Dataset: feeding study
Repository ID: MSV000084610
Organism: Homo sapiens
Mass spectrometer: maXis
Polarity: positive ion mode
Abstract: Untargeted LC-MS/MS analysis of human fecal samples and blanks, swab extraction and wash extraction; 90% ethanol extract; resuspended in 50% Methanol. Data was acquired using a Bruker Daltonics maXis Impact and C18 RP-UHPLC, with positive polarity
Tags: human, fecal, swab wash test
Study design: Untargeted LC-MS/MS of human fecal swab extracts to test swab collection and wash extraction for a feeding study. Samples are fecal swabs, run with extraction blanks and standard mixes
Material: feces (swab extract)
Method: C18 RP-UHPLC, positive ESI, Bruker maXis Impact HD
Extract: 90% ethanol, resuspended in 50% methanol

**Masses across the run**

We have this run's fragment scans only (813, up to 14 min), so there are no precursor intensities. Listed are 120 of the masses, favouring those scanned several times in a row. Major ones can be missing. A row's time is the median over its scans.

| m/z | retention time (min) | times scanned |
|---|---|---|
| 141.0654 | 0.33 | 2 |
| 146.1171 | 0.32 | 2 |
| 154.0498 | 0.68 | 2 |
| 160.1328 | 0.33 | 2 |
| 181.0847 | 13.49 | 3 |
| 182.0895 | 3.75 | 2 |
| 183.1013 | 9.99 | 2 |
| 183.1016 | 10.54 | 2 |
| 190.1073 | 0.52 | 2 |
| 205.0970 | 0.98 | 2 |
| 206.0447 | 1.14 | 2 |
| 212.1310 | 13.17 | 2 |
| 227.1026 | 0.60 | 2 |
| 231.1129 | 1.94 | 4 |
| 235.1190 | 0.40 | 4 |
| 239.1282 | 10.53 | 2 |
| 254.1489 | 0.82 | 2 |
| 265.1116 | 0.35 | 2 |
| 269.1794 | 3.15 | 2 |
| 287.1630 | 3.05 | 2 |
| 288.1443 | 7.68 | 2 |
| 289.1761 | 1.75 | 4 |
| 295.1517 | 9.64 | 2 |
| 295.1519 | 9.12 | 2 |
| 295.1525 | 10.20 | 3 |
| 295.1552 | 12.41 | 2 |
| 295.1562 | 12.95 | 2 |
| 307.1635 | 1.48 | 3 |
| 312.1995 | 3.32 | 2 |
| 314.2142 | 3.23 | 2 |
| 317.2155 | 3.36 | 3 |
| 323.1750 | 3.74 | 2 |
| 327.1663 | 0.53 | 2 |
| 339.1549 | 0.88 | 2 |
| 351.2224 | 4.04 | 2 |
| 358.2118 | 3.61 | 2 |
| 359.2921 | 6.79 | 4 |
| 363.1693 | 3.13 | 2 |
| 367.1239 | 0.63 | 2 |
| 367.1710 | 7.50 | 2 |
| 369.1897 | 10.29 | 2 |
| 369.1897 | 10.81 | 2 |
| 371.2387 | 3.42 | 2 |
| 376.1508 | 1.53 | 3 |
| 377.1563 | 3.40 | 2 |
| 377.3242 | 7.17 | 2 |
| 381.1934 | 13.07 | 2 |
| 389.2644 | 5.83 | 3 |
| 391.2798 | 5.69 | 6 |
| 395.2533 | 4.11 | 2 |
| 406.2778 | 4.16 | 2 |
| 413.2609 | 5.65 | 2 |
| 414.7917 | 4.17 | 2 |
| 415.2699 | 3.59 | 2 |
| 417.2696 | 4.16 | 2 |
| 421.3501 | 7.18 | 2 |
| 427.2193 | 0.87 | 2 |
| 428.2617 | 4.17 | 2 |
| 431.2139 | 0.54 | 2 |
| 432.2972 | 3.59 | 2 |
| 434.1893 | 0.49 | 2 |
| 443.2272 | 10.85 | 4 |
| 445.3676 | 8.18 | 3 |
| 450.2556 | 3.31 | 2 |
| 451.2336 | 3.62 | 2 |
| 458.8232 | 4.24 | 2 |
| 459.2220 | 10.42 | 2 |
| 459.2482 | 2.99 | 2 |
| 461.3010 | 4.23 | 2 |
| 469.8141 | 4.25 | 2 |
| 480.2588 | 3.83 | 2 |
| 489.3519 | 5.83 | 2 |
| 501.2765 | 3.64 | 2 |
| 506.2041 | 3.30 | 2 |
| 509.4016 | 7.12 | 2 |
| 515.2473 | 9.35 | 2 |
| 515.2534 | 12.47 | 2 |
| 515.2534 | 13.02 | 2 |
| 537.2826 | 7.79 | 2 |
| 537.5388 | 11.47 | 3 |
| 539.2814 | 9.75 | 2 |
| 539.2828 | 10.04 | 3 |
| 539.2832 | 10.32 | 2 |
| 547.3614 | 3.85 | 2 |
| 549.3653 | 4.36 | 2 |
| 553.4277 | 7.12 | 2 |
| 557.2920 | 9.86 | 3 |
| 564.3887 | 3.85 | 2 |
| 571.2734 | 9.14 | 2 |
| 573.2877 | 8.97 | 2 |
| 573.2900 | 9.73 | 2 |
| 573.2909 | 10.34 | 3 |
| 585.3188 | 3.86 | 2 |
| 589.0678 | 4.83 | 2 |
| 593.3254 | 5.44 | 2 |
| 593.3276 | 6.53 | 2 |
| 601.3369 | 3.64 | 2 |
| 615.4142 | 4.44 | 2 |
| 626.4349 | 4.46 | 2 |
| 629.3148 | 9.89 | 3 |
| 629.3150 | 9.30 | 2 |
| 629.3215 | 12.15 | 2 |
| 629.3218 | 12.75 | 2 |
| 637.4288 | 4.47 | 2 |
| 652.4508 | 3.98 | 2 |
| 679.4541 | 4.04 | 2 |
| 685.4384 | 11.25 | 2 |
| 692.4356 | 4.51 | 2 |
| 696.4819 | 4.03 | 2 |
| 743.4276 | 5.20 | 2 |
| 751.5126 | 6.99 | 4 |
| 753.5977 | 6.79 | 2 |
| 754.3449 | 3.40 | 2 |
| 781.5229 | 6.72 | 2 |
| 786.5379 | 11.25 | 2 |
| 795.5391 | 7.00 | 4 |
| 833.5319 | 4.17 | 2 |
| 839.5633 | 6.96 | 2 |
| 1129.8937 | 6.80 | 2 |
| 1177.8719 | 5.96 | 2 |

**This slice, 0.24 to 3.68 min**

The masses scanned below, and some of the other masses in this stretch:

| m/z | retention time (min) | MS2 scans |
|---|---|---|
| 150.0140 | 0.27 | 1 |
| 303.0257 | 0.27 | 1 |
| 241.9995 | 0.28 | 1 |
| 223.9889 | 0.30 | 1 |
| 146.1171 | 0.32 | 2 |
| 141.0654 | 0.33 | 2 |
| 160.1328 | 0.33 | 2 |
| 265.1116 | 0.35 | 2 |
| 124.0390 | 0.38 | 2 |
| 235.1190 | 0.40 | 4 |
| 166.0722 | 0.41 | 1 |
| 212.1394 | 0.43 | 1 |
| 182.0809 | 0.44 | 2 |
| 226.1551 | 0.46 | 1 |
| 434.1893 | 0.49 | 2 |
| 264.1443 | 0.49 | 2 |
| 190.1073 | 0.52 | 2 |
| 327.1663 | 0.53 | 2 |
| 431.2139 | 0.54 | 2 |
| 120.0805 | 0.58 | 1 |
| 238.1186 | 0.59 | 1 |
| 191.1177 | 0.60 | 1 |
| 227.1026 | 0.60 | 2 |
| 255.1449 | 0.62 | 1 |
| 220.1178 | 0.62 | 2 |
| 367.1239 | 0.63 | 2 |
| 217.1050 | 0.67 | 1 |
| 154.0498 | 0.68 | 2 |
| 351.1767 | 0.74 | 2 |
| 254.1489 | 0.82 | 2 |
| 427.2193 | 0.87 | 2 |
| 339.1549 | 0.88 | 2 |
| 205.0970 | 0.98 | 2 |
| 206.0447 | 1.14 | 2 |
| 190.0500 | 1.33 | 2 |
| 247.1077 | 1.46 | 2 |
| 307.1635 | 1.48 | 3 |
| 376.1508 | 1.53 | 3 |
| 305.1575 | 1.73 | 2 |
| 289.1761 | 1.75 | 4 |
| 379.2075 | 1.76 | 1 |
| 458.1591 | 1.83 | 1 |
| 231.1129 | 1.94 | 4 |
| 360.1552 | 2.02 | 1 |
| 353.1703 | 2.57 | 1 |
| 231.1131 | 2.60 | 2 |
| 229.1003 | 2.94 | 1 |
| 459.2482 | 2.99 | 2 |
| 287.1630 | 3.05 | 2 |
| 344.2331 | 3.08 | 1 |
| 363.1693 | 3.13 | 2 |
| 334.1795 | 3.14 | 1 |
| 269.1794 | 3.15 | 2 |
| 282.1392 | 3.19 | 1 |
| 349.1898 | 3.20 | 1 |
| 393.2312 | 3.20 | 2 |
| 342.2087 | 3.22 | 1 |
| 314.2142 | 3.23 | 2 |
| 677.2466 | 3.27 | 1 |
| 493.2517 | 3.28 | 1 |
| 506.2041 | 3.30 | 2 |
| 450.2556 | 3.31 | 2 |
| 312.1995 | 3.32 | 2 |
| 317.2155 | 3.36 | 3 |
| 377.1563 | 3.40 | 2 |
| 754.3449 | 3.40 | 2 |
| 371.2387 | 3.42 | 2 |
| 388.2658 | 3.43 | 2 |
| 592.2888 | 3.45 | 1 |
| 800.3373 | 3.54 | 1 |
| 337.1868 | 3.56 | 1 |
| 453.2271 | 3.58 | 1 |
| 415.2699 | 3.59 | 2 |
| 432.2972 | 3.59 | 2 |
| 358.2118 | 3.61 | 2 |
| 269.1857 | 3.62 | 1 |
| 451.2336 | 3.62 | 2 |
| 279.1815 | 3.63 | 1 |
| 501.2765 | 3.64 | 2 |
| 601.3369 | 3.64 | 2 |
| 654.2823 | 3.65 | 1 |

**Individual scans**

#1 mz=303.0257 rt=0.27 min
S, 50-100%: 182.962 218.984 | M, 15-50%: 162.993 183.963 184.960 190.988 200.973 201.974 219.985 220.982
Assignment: Likely inorganic or metal-containing ion.

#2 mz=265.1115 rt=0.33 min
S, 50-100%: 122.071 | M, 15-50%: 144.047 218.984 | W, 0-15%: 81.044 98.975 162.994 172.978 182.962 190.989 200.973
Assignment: Ion formula C12H17N4OS+; adduct and structure open.
Peak formulas, by exact mass: 81.044 C4H5N2+ | 122.071 C6H8N3+ | 144.047 C6H10NOS+

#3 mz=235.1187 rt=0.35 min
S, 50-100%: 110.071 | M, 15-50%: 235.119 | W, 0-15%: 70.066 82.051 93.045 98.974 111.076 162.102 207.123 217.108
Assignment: Ion formula C11H15N4O2+; adduct and structure open. Class: Carboxylic acids and derivatives.
Peak formulas, by exact mass: 70.066 C4H8N+ | 93.045 C5H5N2+ | 110.071 C5H8N3+ | 162.102 C9H12N3+ (loss of C2H3NO2) | 207.123 C10H15N4O+ (loss of CO) | 217.108 C11H13N4O+ (loss of H2O) | 235.119 C11H15N4O2+ precursor

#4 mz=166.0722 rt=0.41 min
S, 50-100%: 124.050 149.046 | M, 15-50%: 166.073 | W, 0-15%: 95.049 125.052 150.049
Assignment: Likely formula C6H7N5O ([M+H]+, ion C6H8N5O+).
Possible structures for C6H7N5O [M+H]+ (probability): 7-MeG, Cn1cnc2nc(N)nc(O)c21, p=0.34 | 1-Methylguanine, Cn1c(N)nc2nc[nH]c2c1=O, p=0.05 | none of these, p=0.61
Peak formulas, by exact mass: 124.050 C5H6N3O+ (loss of CH2N2) | 149.046 C6H5N4O+ (loss of NH3) | 166.073 C6H8N5O+ precursor

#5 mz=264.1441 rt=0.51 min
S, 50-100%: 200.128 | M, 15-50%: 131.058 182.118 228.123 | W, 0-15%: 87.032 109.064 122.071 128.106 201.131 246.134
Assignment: Likely formula C11H21NO6 ([M+H]+, ion C11H22NO6+).
Possible structures for C11H21NO6 [M+H]+ (probability): CC(C)CC(NCC(=O)C(O)C(O)CO)C(=O)O, p=0.19 | CC(C)CC(NCC1(O)OCC(O)C1O)C(=O)O (in silico), p=0.16 | none of these, p=0.65
Peak formulas, by exact mass: 109.064 C7H9O+ | 128.106 C7H14NO+ | 182.118 C10H16NO2+ | 200.128 C10H18NO3+ (loss of CH2O2 + H2O) | 228.123 C11H18NO4+ (loss of 2 H2O) | 246.134 C11H20NO5+ (loss of H2O)

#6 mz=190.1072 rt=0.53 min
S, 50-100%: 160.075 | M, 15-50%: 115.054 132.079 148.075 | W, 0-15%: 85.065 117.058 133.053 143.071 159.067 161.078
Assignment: Ion formula C8H16NO4+; adduct and structure open. This scan alone may not settle the call. Much of the strong signal is not assigned to this ion.

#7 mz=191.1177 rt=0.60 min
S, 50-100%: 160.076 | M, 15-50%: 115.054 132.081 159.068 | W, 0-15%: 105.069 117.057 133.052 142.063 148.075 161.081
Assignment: Likely formula C11H14N2O ([M+H]+, ion C11H15N2O+).
Possible structures for C11H14N2O [M+H]+ (probability): N-Methylserotonin, CNCCc1c[nH]c2ccc(O)cc12, p=0.41 | Norpsilocin, CNCCc1c[nH]c2cccc(O)c12, p=0.08 | none of these, p=0.51
Peak formulas, by exact mass: 105.069 C8H9+ (loss of C3H6N2O) | 115.054 C9H7+ (loss of C2H8N2O) | 132.081 C9H10N+ (loss of C2H5NO) | 142.063 C10H8N+ | 148.075 C9H10NO+ (loss of C2H5N) | 160.076 C10H10NO+ (loss of CH5N)

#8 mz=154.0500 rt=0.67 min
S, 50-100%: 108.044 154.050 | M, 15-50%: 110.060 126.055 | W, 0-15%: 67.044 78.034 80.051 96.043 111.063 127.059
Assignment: Likely formula C7H7NO3 ([M+H]+, ion C7H8NO3+).
Possible structures for C7H7NO3 [M+H]+ (probability): 1-Methyl-6-oxo-1,6-dihydropyridine-3-carboxylic acid, Cn1cc(C(=O)O)ccc1=O, p=0.18 | none of these, p=0.82
Peak formulas, by exact mass: 78.034 C5H4N+ (loss of C2H4O3) | 96.043 C5H6NO+ (loss of C2H2O2) | 108.044 C6H6NO+ (loss of CH2O2) | 110.060 C6H8NO+ (loss of CO2) | 126.055 C6H8NO2+ (loss of CO) | 154.050 C7H8NO3+ precursor

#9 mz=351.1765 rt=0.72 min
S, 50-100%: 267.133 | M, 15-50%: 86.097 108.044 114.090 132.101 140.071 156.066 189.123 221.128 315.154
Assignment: Likely formula C14H26N2O8 ([M+H]+, ion C14H27N2O8+). Class: Carboxylic acids and derivatives.
Possible structures for C14H26N2O8 [M+H]+ (probability): CC(C)CC(NC(=O)CNCC(=O)C(O)C(O)C(O)CO)C(=O)O (in silico), p=0.08 | CCC(C)C(NC(=O)CNCC(=O)C(O)C(O)C(O)CO)C(=O)O (in silico), p=0.06 | none of these, p=0.86
Peak formulas, by exact mass: 86.097 C5H12N+ | 108.044 C6H6NO+ | 114.090 C6H12NO+ | 132.101 C6H14NO2+ | 140.071 C7H10NO2+ | 156.066 C7H10NO3+ | 189.123 C8H17N2O3+ | 221.128 C12H17N2O2+ | 267.133 C13H19N2O4+ | 315.154 C14H23N2O6+ (loss of 2 H2O)

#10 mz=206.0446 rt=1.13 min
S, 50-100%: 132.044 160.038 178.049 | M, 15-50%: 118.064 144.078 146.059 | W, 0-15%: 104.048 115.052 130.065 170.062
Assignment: C10H7NO4, [M+H]+: xanthurenic acid or an isomer (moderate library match). Oc1cccc2c(=O)cc(C(=O)O)[nH]c12.
Peak formulas, by exact mass: 104.048 C7H6N+ | 132.044 C8H6NO+ (loss of C2H2O3) | 160.038 C9H6NO2+ (loss of CH2O2) | 178.049 C9H8NO3+ (loss of CO)

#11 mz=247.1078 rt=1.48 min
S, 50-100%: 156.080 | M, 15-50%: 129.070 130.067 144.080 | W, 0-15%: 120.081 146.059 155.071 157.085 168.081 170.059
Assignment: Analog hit: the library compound | COC(=O)C1(C)NCCc2c1[nH]c1ccccc21 | [M+H]+ | delta +1.9793 | +O -CH2. (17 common, 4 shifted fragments) So [M+H]+ of C13H14N2O3. Treat the relationship as a lead only.
Peak formulas, by exact mass: 129.070 C10H9+ | 144.080 C10H10N+ | 146.059 C9H8NO+ | 155.071 C8H11O3+ (loss of C5H4N2) | 156.080 C11H10N+ (loss of C2H5NO3) | 168.081 C12H10N+ (loss of CH5NO3) | 170.059 C11H8NO+ (loss of C2H7NO2)

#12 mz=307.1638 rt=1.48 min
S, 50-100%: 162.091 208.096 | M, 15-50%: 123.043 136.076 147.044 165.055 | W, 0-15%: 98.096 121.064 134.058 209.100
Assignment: By mass alone: 98.096 C6H12N+.

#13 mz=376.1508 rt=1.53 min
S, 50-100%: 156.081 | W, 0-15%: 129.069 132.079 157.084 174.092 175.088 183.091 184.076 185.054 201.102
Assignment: Ion formula probably C18H22N3O6+. Another ion of the same compound would help confirm this.
Peak formulas, by exact mass: 129.069 C10H9+ | 132.079 C9H10N+ | 156.081 C11H10N+ | 174.092 C11H12NO+ | 183.091 C12H11N2+ | 184.076 C12H10NO+ | 185.054 C7H9N2O4+ | 201.102 C12H13N2O+

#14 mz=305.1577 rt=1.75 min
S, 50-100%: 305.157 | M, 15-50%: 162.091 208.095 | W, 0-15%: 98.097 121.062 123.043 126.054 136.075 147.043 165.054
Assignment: By mass alone: 98.097 C6H12N+.

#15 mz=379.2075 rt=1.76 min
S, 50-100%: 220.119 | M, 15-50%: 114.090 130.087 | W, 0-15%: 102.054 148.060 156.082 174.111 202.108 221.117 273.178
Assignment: Ranked ion formulas (unconfirmed): C16H31N2O8+, score 0.14. By mass alone: 102.054 C4H8NO2+.

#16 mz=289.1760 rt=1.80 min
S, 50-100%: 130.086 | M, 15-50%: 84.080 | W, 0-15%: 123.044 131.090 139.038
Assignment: Likely formula C13H24N2O5 ([M+H]+, ion C13H25N2O5+).
Peak formulas, by exact mass: 84.080 C5H10N+ | 123.044 C7H7O2+ | 130.086 C6H12NO2+ | 139.038 C7H7O3+

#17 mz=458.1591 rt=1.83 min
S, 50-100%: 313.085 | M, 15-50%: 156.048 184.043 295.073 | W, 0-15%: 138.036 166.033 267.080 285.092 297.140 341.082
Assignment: Ion formula probably C19H28N3O8S+.
Peak formulas, by exact mass: 138.036 C7H8NS+ | 297.140 C18H21N2S+ | 313.085 C13H17N2O5S+

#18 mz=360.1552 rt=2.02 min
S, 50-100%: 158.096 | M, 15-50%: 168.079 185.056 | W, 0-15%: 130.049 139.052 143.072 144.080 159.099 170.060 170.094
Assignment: Likely formula C18H21N3O5 ([M+H]+, ion C18H22N3O5+).
Possible structures for C18H21N3O5 [M+H]+ (probability): CC1NC(C(=O)NC(CCC(=O)O)C(=O)O)Cc2c1[nH]c1ccccc21 (in silico), p=0.22 | none of these, p=0.78
Peak formulas, by exact mass: 130.049 C5H8NO3+ | 144.080 C10H10N+ | 158.096 C11H12N+ | 168.079 C12H10N+ | 170.060 C11H8NO+ | 170.094 C12H12N+ | 185.056 C7H9N2O4+

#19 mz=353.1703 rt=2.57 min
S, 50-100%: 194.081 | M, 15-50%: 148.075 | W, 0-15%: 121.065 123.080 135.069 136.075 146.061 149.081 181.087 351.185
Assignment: Likely formula C17H24N2O6 ([M+H]+, ion C17H25N2O6+). Class: Carboxylic acids and derivatives.
Possible structures for C17H24N2O6 [M+H]+ (probability): CC(C)CC(NC(=O)C(Cc1ccc(O)cc1)NCC(=O)O)C(=O)O (in silico), p=0.17 | CC(C)CC(NC(=O)CNC(Cc1ccc(O)cc1)C(=O)O)C(=O)O (in silico), p=0.05 | none of these, p=0.78
Peak formulas, by exact mass: 121.065 C8H9O+ | 123.080 C8H11O+ | 136.075 C8H10NO+ | 146.061 C9H8NO+ | 148.075 C9H10NO+ | 181.087 C10H13O3+ | 194.081 C10H12NO3+

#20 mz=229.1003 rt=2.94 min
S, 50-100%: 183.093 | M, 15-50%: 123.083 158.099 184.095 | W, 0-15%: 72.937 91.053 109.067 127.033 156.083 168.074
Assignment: Ranked ion formulas (unconfirmed): C10H17N2O2S+, score 0.49. Neutral losses: CH2O2 to 183.093.

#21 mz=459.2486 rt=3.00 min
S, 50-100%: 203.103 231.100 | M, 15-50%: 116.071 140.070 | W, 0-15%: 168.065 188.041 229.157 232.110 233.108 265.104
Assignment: Likely formula C20H34N4O8 ([M+H]+, ion C20H35N4O8+). This scan alone may not settle the call.
Possible structures for C20H34N4O8 [M+H]+ (probability): CCC(C)C(NC(=O)C(CCC(=O)O)NC(=O)C(N)C(C)O)C(=O)N1CCCC1C(=O)O (in silico), p=0.05 | CC(C)CC(NC(=O)C(CCC(=O)O)NC(=O)C(N)C(C)O)C(=O)N1CCCC1C(=O)O (in silico), p=0.05 | none of these, p=0.90
Peak formulas, by exact mass: 116.071 C5H10NO2+ | 140.070 C7H10NO2+ | 168.065 C8H10NO3+ | 188.041 C3H10NO8+ | 203.103 C8H15N2O4+ | 229.157 C16H21O+ | 231.100 C14H15O3+ | 232.110 C17H14N+ | 233.108 C16H13N2+

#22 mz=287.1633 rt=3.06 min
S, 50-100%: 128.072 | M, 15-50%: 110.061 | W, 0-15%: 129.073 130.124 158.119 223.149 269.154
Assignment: Neutral losses: H2O to 269.154. By mass alone: 130.124 C7H16NO+.

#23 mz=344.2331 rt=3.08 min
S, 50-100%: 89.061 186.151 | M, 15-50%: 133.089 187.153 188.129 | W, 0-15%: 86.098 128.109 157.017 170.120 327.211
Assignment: By mass alone: 89.061 C4H9O2+, 86.098 C5H12N+. Possible markers: 89.061 (polyethylene glycol unit).

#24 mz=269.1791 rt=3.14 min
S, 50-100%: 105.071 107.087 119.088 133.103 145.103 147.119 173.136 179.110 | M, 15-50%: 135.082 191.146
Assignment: By mass alone: 107.087 C8H11+.

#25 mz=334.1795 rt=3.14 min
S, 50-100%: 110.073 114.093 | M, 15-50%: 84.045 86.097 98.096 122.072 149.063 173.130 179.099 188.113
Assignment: By mass alone: 98.096 C6H12N+, 86.097 C5H12N+, 84.045 C4H6NO+. Possible markers: 86.097 (leucine or isoleucine immonium), 84.045 (glutamate or glutamine fragment).

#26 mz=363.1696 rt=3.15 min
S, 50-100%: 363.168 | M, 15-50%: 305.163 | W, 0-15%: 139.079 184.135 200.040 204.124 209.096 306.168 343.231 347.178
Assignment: Ion formula probably C22H23N2O3+.
Peak formulas, by exact mass: 209.096 C15H13O+ | 305.163 C20H21N2O+ (loss of C2H2O2) | 363.168 C22H23N2O3+ precursor

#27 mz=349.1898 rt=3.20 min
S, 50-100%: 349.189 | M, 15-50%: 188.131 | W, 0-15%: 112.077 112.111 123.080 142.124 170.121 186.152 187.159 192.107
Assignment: By mass alone: 142.124 C8H16NO+, 112.111 C7H14N+.

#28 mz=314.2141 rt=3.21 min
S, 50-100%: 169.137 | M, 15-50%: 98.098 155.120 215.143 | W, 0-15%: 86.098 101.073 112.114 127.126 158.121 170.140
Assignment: By mass alone: 86.098 C5H12N+.

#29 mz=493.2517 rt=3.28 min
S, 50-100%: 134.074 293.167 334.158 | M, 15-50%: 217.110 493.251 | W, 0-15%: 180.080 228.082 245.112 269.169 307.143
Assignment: Ranked ion formulas (unconfirmed): C25H37N2O8+, score 0.14.

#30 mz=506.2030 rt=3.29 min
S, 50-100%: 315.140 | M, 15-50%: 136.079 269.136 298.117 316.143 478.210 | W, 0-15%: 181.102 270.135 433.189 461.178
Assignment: Neutral losses: CO to 478.210, CH3NO to 461.178.

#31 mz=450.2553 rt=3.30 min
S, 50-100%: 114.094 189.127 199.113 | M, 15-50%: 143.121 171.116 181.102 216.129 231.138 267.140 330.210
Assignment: Ion formula probably C21H37N3NaO6+. Another ion of the same compound would help confirm this.
Peak formulas, by exact mass: 171.116 C13H15+ | 181.102 C14H13+ | 189.127 C13H17O+ | 199.113 C14H15O+ | 231.138 C15H19O2+

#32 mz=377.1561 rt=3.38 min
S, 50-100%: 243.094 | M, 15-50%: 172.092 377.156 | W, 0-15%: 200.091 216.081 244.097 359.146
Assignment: Ranked ion formulas (unconfirmed): C16H29N2O4S2+, score 0.20.

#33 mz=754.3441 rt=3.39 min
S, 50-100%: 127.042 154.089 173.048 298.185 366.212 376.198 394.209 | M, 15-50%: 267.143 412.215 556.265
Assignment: Not annotated.

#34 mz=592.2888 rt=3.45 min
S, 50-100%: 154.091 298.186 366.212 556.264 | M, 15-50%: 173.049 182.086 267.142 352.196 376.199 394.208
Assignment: Neutral losses: 2 H2O to 556.264.

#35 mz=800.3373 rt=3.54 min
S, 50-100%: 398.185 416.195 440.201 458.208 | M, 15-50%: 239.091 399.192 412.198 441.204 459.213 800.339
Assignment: Unknown.

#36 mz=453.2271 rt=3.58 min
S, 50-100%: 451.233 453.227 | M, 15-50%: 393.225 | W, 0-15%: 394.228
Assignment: Ion formula probably C19H37N2O8S+. This scan alone may not settle the call. Much of the strong signal is not assigned to this ion.

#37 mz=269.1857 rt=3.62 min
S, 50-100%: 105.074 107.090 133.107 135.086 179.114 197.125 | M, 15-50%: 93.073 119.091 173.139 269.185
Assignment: Unknown.

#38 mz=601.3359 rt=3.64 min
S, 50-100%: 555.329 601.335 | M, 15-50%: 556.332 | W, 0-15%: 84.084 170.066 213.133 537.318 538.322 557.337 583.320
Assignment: Neutral losses: H2O to 583.320, CH2O2 to 555.329, CH2O2 + H2O to 537.318.

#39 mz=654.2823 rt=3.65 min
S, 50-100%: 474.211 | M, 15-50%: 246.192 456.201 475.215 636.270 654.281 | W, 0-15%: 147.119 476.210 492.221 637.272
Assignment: Formula C34H40FN3O9 ([M+H]+), rings plus double bonds: 16. No structure assigned.
Peak formulas, by exact mass: 147.119 C8H16FO+ | 636.270 C34H39FN3O8+ (loss of H2O) | 654.281 C34H41FN3O9+ precursor

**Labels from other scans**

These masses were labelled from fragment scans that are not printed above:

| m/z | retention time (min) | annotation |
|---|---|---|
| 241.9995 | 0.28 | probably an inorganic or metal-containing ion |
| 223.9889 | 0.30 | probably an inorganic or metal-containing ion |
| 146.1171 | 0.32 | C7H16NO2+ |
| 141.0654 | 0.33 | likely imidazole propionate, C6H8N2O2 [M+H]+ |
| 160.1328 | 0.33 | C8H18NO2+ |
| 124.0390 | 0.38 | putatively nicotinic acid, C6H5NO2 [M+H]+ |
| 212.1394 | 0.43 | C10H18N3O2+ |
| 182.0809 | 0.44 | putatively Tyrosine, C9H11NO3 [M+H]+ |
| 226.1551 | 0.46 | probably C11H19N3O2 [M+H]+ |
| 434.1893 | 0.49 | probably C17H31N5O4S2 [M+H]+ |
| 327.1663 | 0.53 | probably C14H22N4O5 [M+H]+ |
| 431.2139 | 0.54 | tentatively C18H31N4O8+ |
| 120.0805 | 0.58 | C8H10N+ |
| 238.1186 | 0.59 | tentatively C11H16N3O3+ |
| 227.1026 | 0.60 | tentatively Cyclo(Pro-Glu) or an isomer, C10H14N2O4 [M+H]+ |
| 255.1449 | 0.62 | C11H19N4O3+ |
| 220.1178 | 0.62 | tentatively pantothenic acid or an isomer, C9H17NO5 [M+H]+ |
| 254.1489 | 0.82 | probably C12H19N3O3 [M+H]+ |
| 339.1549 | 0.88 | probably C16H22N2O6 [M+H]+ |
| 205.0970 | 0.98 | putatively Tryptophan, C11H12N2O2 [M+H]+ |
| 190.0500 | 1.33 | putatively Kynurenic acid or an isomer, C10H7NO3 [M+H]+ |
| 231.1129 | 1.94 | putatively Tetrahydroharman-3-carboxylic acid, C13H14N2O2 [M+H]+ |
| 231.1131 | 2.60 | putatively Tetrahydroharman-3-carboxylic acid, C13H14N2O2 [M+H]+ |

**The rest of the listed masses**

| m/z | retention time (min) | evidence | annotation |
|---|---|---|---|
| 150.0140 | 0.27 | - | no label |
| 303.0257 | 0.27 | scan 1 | probably an inorganic or metal-containing ion |
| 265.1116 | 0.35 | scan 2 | C12H17N4OS+ |
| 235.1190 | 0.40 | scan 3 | C11H15N4O2+ |
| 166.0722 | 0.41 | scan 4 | probably C6H7N5O [M+H]+ |
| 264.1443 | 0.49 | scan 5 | probably C11H21NO6 [M+H]+ |
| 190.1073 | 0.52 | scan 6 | probably C8H16NO4+ (the spectrum may be mixed) |
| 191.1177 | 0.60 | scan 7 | probably C11H14N2O [M+H]+ |
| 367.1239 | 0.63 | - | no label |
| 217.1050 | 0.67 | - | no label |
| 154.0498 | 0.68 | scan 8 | probably C7H7NO3 [M+H]+ |
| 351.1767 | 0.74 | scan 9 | probably C14H26N2O8 [M+H]+ |
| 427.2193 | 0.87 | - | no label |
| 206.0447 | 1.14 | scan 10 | tentatively xanthurenic acid or an isomer, C10H7NO4 [M+H]+ |
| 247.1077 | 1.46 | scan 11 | probably C13H14N2O3 [M+H]+ |
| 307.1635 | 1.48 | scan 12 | no label |
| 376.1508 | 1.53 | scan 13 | tentatively C18H22N3O6+ |
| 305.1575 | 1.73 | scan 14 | no label |
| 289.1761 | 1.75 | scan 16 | probably C13H24N2O5 [M+H]+ |
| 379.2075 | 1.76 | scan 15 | no label |
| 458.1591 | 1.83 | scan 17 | tentatively C19H28N3O8S+ |
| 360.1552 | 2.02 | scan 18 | probably C18H21N3O5 [M+H]+ |
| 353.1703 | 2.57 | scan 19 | probably C17H24N2O6 [M+H]+ |
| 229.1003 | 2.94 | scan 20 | no label |
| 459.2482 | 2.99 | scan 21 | probably C20H34N4O8 [M+H]+ |
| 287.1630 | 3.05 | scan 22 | no label |
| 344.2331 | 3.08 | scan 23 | no label |
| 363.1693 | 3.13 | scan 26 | tentatively C22H23N2O3+ |
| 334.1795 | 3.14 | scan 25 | no label |
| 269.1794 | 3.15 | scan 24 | no label |
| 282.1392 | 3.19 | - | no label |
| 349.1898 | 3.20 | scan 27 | no label |
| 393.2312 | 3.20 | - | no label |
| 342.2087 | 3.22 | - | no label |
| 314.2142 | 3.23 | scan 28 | no label |
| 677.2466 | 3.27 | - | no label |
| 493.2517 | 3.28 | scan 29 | no label |
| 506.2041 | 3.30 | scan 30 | no label |
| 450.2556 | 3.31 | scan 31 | tentatively C21H37N3NaO6+ |
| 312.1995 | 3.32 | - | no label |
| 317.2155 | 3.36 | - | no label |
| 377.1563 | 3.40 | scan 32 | no label |
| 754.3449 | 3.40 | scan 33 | no label |
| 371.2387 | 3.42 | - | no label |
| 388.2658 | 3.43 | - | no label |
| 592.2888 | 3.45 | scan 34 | no label |
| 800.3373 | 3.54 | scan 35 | no label |
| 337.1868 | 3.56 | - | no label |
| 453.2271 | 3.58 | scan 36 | tentatively C19H37N2O8S+ (the spectrum may be mixed) |
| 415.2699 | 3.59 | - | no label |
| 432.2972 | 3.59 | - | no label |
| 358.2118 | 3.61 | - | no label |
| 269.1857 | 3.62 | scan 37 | no label |
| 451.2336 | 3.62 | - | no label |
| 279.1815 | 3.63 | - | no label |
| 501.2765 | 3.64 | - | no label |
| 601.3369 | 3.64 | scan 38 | no label |
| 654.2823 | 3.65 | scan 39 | probably C34H40FN3O9 [M+H]+ |